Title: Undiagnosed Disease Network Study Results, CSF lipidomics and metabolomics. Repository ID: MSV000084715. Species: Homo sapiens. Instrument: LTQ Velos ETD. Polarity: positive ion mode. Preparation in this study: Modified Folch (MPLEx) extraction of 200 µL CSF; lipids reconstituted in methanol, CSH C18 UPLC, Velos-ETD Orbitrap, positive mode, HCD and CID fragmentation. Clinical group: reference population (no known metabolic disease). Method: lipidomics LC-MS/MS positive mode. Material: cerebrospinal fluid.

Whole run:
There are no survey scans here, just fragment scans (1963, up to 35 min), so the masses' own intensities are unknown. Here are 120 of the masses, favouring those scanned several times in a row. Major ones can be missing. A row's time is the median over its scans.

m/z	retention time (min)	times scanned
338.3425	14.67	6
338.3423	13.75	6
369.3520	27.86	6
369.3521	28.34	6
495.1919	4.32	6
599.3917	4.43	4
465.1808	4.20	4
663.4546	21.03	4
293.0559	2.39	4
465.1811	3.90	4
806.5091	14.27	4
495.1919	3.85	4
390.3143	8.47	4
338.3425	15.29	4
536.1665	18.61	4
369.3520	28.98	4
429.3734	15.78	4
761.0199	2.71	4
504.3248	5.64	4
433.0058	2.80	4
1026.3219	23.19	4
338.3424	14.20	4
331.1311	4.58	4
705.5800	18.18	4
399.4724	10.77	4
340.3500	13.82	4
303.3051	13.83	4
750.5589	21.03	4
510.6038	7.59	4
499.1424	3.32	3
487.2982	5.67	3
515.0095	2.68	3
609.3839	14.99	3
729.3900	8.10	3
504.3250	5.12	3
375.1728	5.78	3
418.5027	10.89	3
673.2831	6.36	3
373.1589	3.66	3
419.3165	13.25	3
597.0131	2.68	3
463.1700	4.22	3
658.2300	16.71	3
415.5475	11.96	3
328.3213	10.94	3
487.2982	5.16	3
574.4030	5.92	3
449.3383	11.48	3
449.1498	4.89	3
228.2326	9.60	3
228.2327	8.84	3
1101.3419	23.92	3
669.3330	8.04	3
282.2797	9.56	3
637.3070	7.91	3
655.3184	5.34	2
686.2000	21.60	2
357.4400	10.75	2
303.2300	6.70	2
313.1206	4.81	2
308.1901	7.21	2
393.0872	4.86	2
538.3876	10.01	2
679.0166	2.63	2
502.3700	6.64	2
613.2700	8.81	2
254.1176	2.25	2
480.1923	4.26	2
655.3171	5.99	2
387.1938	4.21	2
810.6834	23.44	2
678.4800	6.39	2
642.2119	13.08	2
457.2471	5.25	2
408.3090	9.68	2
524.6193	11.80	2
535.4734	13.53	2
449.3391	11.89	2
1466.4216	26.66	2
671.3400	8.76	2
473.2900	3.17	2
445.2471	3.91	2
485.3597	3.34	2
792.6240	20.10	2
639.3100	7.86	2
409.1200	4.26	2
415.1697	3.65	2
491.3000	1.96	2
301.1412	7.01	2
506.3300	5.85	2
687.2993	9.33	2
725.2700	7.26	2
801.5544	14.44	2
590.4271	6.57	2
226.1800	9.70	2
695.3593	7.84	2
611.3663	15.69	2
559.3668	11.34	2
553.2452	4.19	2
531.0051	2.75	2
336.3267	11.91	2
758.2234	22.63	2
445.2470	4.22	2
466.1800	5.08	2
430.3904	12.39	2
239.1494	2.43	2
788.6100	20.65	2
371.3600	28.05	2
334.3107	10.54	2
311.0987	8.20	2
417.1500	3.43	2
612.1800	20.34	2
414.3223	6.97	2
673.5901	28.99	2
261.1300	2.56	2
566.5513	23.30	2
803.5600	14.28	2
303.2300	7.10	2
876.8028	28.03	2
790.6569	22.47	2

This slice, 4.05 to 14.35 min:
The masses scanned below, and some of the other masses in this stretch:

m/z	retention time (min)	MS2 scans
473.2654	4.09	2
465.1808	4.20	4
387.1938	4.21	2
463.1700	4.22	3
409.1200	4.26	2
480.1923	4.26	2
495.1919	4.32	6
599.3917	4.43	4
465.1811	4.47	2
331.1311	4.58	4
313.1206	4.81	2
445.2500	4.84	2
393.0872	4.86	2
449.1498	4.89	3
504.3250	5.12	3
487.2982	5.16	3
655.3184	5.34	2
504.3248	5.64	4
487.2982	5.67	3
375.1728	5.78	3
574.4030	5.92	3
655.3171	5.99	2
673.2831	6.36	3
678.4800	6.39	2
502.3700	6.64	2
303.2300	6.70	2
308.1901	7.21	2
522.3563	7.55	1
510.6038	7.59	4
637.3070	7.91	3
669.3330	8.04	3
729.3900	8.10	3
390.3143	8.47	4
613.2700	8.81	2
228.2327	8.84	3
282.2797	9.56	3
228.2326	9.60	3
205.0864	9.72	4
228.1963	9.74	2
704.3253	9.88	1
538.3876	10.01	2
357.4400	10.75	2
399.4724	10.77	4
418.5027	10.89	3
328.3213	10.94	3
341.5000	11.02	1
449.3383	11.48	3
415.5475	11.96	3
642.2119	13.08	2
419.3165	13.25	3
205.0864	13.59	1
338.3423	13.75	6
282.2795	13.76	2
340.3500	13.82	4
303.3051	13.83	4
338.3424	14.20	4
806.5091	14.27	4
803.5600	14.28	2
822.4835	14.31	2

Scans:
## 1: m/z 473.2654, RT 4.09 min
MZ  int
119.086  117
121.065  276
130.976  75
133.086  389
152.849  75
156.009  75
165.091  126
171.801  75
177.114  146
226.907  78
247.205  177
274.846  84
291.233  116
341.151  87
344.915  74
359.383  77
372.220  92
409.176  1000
Fragments with one fitting formula: 133.086 C6H13O3+, 121.065 C8H9O+, 119.086 C9H11+. Formula: undetermined. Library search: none.

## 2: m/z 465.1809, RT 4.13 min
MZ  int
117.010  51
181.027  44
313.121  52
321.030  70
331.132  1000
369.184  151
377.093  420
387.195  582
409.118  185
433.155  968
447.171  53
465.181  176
Precursor loses CH4O to 433.155, C4H8 to 409.118. Tentative formulas, best first: C20H35O8P2+ 0.63. The first would be C20H34O8P2 as [M+H]+. Assuming C20H35O8P2+: fragment formulas: 447.171 C20H33O7P2+, 433.155 C19H31O7P2+, 409.118 C16H27O8P2+, 377.093 C15H23O7P2+, 369.184 C19H30O5P+, 321.030 C11H15O7P2+, 313.121 C15H22O5P+, 181.027 C5H10O5P+. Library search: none.

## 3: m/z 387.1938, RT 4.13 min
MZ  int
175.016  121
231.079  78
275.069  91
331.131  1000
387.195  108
Precursor loses C4H8 to 331.131. Tentative formulas, best first: C19H32O6P+ 0.56; C24H28NaO3+ 0.09. The first would be C19H31O6P as [M+H]+. Assuming C19H32O6P+: fragments: 331.131 C15H24O6P+, 275.069 C11H16O6P+, 231.079 C10H16O4P+, 175.016 C6H8O4P+. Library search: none.

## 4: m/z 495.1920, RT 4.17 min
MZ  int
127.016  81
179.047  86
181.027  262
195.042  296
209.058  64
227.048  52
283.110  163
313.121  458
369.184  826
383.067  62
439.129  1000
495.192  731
Precursor loses C4H8 to 439.129. Tentative formulas, best first: C21H37O9P2+ 0.80. The first would be C21H36O9P2 as [M+H]+. Assuming C21H37O9P2+: assigned ions: 439.129 C17H29O9P2+, 383.067 C13H21O9P2+, 369.184 C19H30O5P+, 313.121 C15H22O5P+, 283.110 C14H20O4P+, 227.048 C10H12O4P+, 209.058 C7H14O5P+, 195.042 C6H12O5P+, 181.027 C5H10O5P+, 179.047 C6H12O4P+, 127.016 C2H8O4P+. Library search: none.

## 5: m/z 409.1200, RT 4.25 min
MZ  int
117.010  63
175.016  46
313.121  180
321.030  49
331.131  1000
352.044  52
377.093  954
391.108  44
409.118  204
Likely metal adduct ion.

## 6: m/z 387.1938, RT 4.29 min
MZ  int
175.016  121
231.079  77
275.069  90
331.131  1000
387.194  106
Precursor loses C4H8 to 331.131. Tentative formulas, best first: C19H32O6P+ 0.56; C24H28NaO3+ 0.09. The first would be C19H31O6P as [M+H]+. Assuming C19H32O6P+: assigned ions: 331.131 C15H24O6P+, 275.069 C11H16O6P+, 231.079 C10H16O4P+, 175.016 C6H8O4P+. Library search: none.

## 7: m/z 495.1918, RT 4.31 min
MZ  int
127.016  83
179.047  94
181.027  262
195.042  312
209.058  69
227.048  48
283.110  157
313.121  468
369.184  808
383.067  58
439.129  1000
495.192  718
Precursor loses C4H8 to 439.129. Tentative formulas, best first: C21H37O9P2+ 0.80. The first would be C21H36O9P2 as [M+H]+. Assuming C21H37O9P2+: fragments: 439.129 C17H29O9P2+, 383.067 C13H21O9P2+, 369.184 C19H30O5P+, 313.121 C15H22O5P+, 283.110 C14H20O4P+, 227.048 C10H12O4P+, 209.058 C7H14O5P+, 195.042 C6H12O5P+, 181.027 C5H10O5P+, 179.047 C6H12O4P+, 127.016 C2H8O4P+. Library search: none.

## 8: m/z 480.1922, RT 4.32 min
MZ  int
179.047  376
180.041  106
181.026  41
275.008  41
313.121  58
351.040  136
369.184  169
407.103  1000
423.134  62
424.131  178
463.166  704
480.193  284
Precursor loses NH3 to 463.166, C4H8 to 424.131. Tentative formulas, best first: C20H36NO8P2+ 0.25. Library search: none.

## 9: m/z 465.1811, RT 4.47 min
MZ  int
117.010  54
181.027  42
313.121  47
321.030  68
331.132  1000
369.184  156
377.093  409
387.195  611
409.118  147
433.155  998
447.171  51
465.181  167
Precursor loses CH4O to 433.155, C4H8 to 409.118. Tentative formulas, best first: C20H35O8P2+ 0.62. The first would be C20H34O8P2 as [M+H]+. Assuming C20H35O8P2+: fragments: 447.171 C20H33O7P2+, 433.155 C19H31O7P2+, 409.118 C16H27O8P2+, 377.093 C15H23O7P2+, 369.184 C19H30O5P+, 321.030 C11H15O7P2+, 313.121 C15H22O5P+, 181.027 C5H10O5P+. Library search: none.

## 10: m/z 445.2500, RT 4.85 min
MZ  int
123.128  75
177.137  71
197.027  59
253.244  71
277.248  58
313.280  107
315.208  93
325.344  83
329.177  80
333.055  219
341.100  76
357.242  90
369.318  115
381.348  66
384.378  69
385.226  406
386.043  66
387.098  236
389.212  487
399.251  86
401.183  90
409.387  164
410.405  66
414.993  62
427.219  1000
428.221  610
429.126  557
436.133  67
Tentative composition C28H33N2O3+.

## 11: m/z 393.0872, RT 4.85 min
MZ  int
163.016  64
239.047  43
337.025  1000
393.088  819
Precursor loses C4H8 to 337.025. Tentative formulas, best first: C15H23O8P2+ 0.48; C20H19NaO5P+ 0.14. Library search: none.

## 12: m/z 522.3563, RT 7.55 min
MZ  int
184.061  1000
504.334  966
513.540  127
Tentative composition C26H53NO7P+. Much of the strong signal is not assigned to this ion.

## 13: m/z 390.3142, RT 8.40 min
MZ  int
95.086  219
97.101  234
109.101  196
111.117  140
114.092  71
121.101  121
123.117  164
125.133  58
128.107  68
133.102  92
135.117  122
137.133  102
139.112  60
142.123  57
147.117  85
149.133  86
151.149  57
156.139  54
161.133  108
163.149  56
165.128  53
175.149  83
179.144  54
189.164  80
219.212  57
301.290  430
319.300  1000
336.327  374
Fragments with one fitting formula: 165.128 C11H17O+, 163.149 C12H19+, 161.133 C12H17+, 156.139 C9H18NO+, 151.149 C11H19+, 149.133 C11H17+, 147.117 C11H15+, 142.123 C8H16NO+, 139.112 C9H15O+, 137.133 C10H17+, 135.117 C10H15+, 133.102 C10H13+, 128.107 C7H14NO+, 125.133 C9H17+, 123.117 C9H15+, 121.101 C9H13+, 114.092 C6H12NO+, 111.117 C8H15+, 109.101 C8H13+, 97.101 C7H13+, 95.086 C7H11+. Formula: undetermined. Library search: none.

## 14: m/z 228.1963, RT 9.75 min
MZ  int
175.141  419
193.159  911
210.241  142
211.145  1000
Tentative composition C13H26NO2+. This scan alone may not settle the call. Much of the strong signal is not assigned to this ion.

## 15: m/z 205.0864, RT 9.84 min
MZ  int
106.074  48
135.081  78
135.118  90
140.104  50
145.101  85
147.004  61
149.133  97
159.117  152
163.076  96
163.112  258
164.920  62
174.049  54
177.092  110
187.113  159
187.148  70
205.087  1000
Tentative composition C12H13O3+. This scan alone may not settle the call.

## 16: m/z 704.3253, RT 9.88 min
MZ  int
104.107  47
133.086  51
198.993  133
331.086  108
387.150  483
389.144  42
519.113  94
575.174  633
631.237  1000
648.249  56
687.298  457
Precursor loses NH3 to 687.298. Fragments with one fitting formula: 133.086 C6H13O3+. Tentative formulas, best first: C34H51NNaO13+ 0.28. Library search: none.

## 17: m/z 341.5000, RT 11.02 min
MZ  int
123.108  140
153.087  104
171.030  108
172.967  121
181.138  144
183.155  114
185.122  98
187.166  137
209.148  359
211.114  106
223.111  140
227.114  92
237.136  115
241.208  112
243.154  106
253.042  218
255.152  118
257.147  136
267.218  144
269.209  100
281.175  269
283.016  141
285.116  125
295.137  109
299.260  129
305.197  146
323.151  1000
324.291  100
Formula: undetermined. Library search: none.

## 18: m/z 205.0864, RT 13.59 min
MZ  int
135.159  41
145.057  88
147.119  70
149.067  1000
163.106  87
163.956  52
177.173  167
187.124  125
Tentative composition C12H13O3+. This scan alone may not settle the call. Much of the strong signal is not assigned to this ion.

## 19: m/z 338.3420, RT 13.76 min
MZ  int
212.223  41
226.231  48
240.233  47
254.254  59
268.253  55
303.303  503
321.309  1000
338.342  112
Tentative composition C22H44NO+. Much of the strong signal is not assigned to this ion.

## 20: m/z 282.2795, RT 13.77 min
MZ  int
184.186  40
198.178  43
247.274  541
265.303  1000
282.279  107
The ion is C18H36NO+. This scan alone may not settle the call. Much of the strong signal is not assigned to this ion.

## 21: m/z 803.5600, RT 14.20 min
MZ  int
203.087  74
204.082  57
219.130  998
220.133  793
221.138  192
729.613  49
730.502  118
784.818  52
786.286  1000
Tentative composition C48H73N4O6+. What was isolated is the M+2 isotope of that ion.

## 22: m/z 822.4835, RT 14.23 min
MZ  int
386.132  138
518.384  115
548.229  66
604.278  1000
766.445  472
Tentative composition C48H69KN3O6+. This ion alone may not settle the call.
Assigned peaks: 386.132 C26H21KN+; 518.384 C31H52NO5+; 604.278 C32H43KN3O6+; 766.445 C46H65KNO6+ loss of C2H4N2

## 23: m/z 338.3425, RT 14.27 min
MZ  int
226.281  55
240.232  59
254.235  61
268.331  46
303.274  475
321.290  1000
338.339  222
The ion is C22H44NO+. This scan alone may not settle the call. Much of the strong signal is not assigned to this ion.

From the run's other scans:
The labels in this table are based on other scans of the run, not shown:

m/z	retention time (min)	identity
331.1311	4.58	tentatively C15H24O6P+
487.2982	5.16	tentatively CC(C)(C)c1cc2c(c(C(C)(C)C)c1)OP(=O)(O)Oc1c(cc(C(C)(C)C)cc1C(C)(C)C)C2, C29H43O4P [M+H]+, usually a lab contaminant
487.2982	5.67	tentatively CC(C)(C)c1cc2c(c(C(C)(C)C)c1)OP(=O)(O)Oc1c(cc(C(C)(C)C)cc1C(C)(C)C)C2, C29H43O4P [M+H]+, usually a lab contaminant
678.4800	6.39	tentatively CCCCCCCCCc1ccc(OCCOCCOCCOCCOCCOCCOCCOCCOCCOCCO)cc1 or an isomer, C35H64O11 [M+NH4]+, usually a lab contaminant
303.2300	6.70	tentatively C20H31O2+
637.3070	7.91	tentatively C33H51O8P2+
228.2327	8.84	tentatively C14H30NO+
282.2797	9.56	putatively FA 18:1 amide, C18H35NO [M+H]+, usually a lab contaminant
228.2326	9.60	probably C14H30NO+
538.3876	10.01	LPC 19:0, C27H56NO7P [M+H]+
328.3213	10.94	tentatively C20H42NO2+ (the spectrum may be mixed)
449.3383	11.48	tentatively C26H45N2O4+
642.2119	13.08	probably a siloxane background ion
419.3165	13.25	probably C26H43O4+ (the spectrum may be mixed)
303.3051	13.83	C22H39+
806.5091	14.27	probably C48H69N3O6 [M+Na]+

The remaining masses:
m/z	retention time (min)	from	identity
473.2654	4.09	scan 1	no label
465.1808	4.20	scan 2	no label
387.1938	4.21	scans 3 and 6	no label
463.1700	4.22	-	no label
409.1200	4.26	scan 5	probably a metal adduct ion
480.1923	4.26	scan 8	no label
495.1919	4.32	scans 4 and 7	no label
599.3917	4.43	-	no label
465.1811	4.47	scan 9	no label
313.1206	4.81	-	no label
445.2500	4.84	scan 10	tentatively C28H33N2O3+
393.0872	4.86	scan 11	no label
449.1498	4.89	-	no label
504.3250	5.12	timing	probably [M+NH4]+ of the molecule that gives 487.2982 (C29H43O4P), usually a lab contaminant
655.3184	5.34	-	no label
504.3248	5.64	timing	probably [M+NH4]+ of the molecule that gives 487.2982 (C29H43O4P), usually a lab contaminant
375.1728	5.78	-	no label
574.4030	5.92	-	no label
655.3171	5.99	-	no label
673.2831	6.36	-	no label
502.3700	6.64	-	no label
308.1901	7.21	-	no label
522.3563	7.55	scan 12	tentatively C26H53NO7P+ (the spectrum may be mixed)
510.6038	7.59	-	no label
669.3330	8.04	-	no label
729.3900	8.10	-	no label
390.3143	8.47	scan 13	no label
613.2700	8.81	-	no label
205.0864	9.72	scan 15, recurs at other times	tentatively C12H13O3+ (perhaps background, or a peak's tail)
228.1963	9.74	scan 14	tentatively C13H26NO2+ (the spectrum may be mixed)
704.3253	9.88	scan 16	no label
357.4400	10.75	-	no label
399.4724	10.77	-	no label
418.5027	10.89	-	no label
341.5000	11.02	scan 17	no label
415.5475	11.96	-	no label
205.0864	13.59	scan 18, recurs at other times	tentatively C12H13O3+ (the spectrum may be mixed) (perhaps background, or a peak's tail)
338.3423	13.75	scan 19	tentatively C22H44NO+ (the spectrum may be mixed)
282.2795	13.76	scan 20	probably C18H36NO+ (the spectrum may be mixed)
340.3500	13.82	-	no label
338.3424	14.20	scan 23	probably C22H44NO+ (the spectrum may be mixed)
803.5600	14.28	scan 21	perhaps an isotope peak of C48H73N4O6+
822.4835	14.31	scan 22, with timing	probably [M+K]+ of the molecule that gives 806.5091 (C48H69N3O6)

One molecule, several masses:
- At 5.16 min, 2 masses probably come from one molecule, tentatively CC(C)(C)c1cc2c(c(C(C)(C)C)c1)OP(=O)(O)Oc1c(cc(C(C)(C)C)cc1C(C)(C)C)C2 (C29H43O4P), usually a lab contaminant: 487.2982 [M+H]+ and 504.3250 [M+NH4]+.
- At 5.67 min, 2 masses probably come from one molecule, tentatively CC(C)(C)c1cc2c(c(C(C)(C)C)c1)OP(=O)(O)Oc1c(cc(C(C)(C)C)cc1C(C)(C)C)C2 (C29H43O4P), usually a lab contaminant: 487.2982 [M+H]+ and 504.3248 [M+NH4]+.
- At 14.27 min, 2 masses probably come from one molecule, C48H69N3O6: 806.5091 [M+Na]+ and 822.4835 [M+K]+.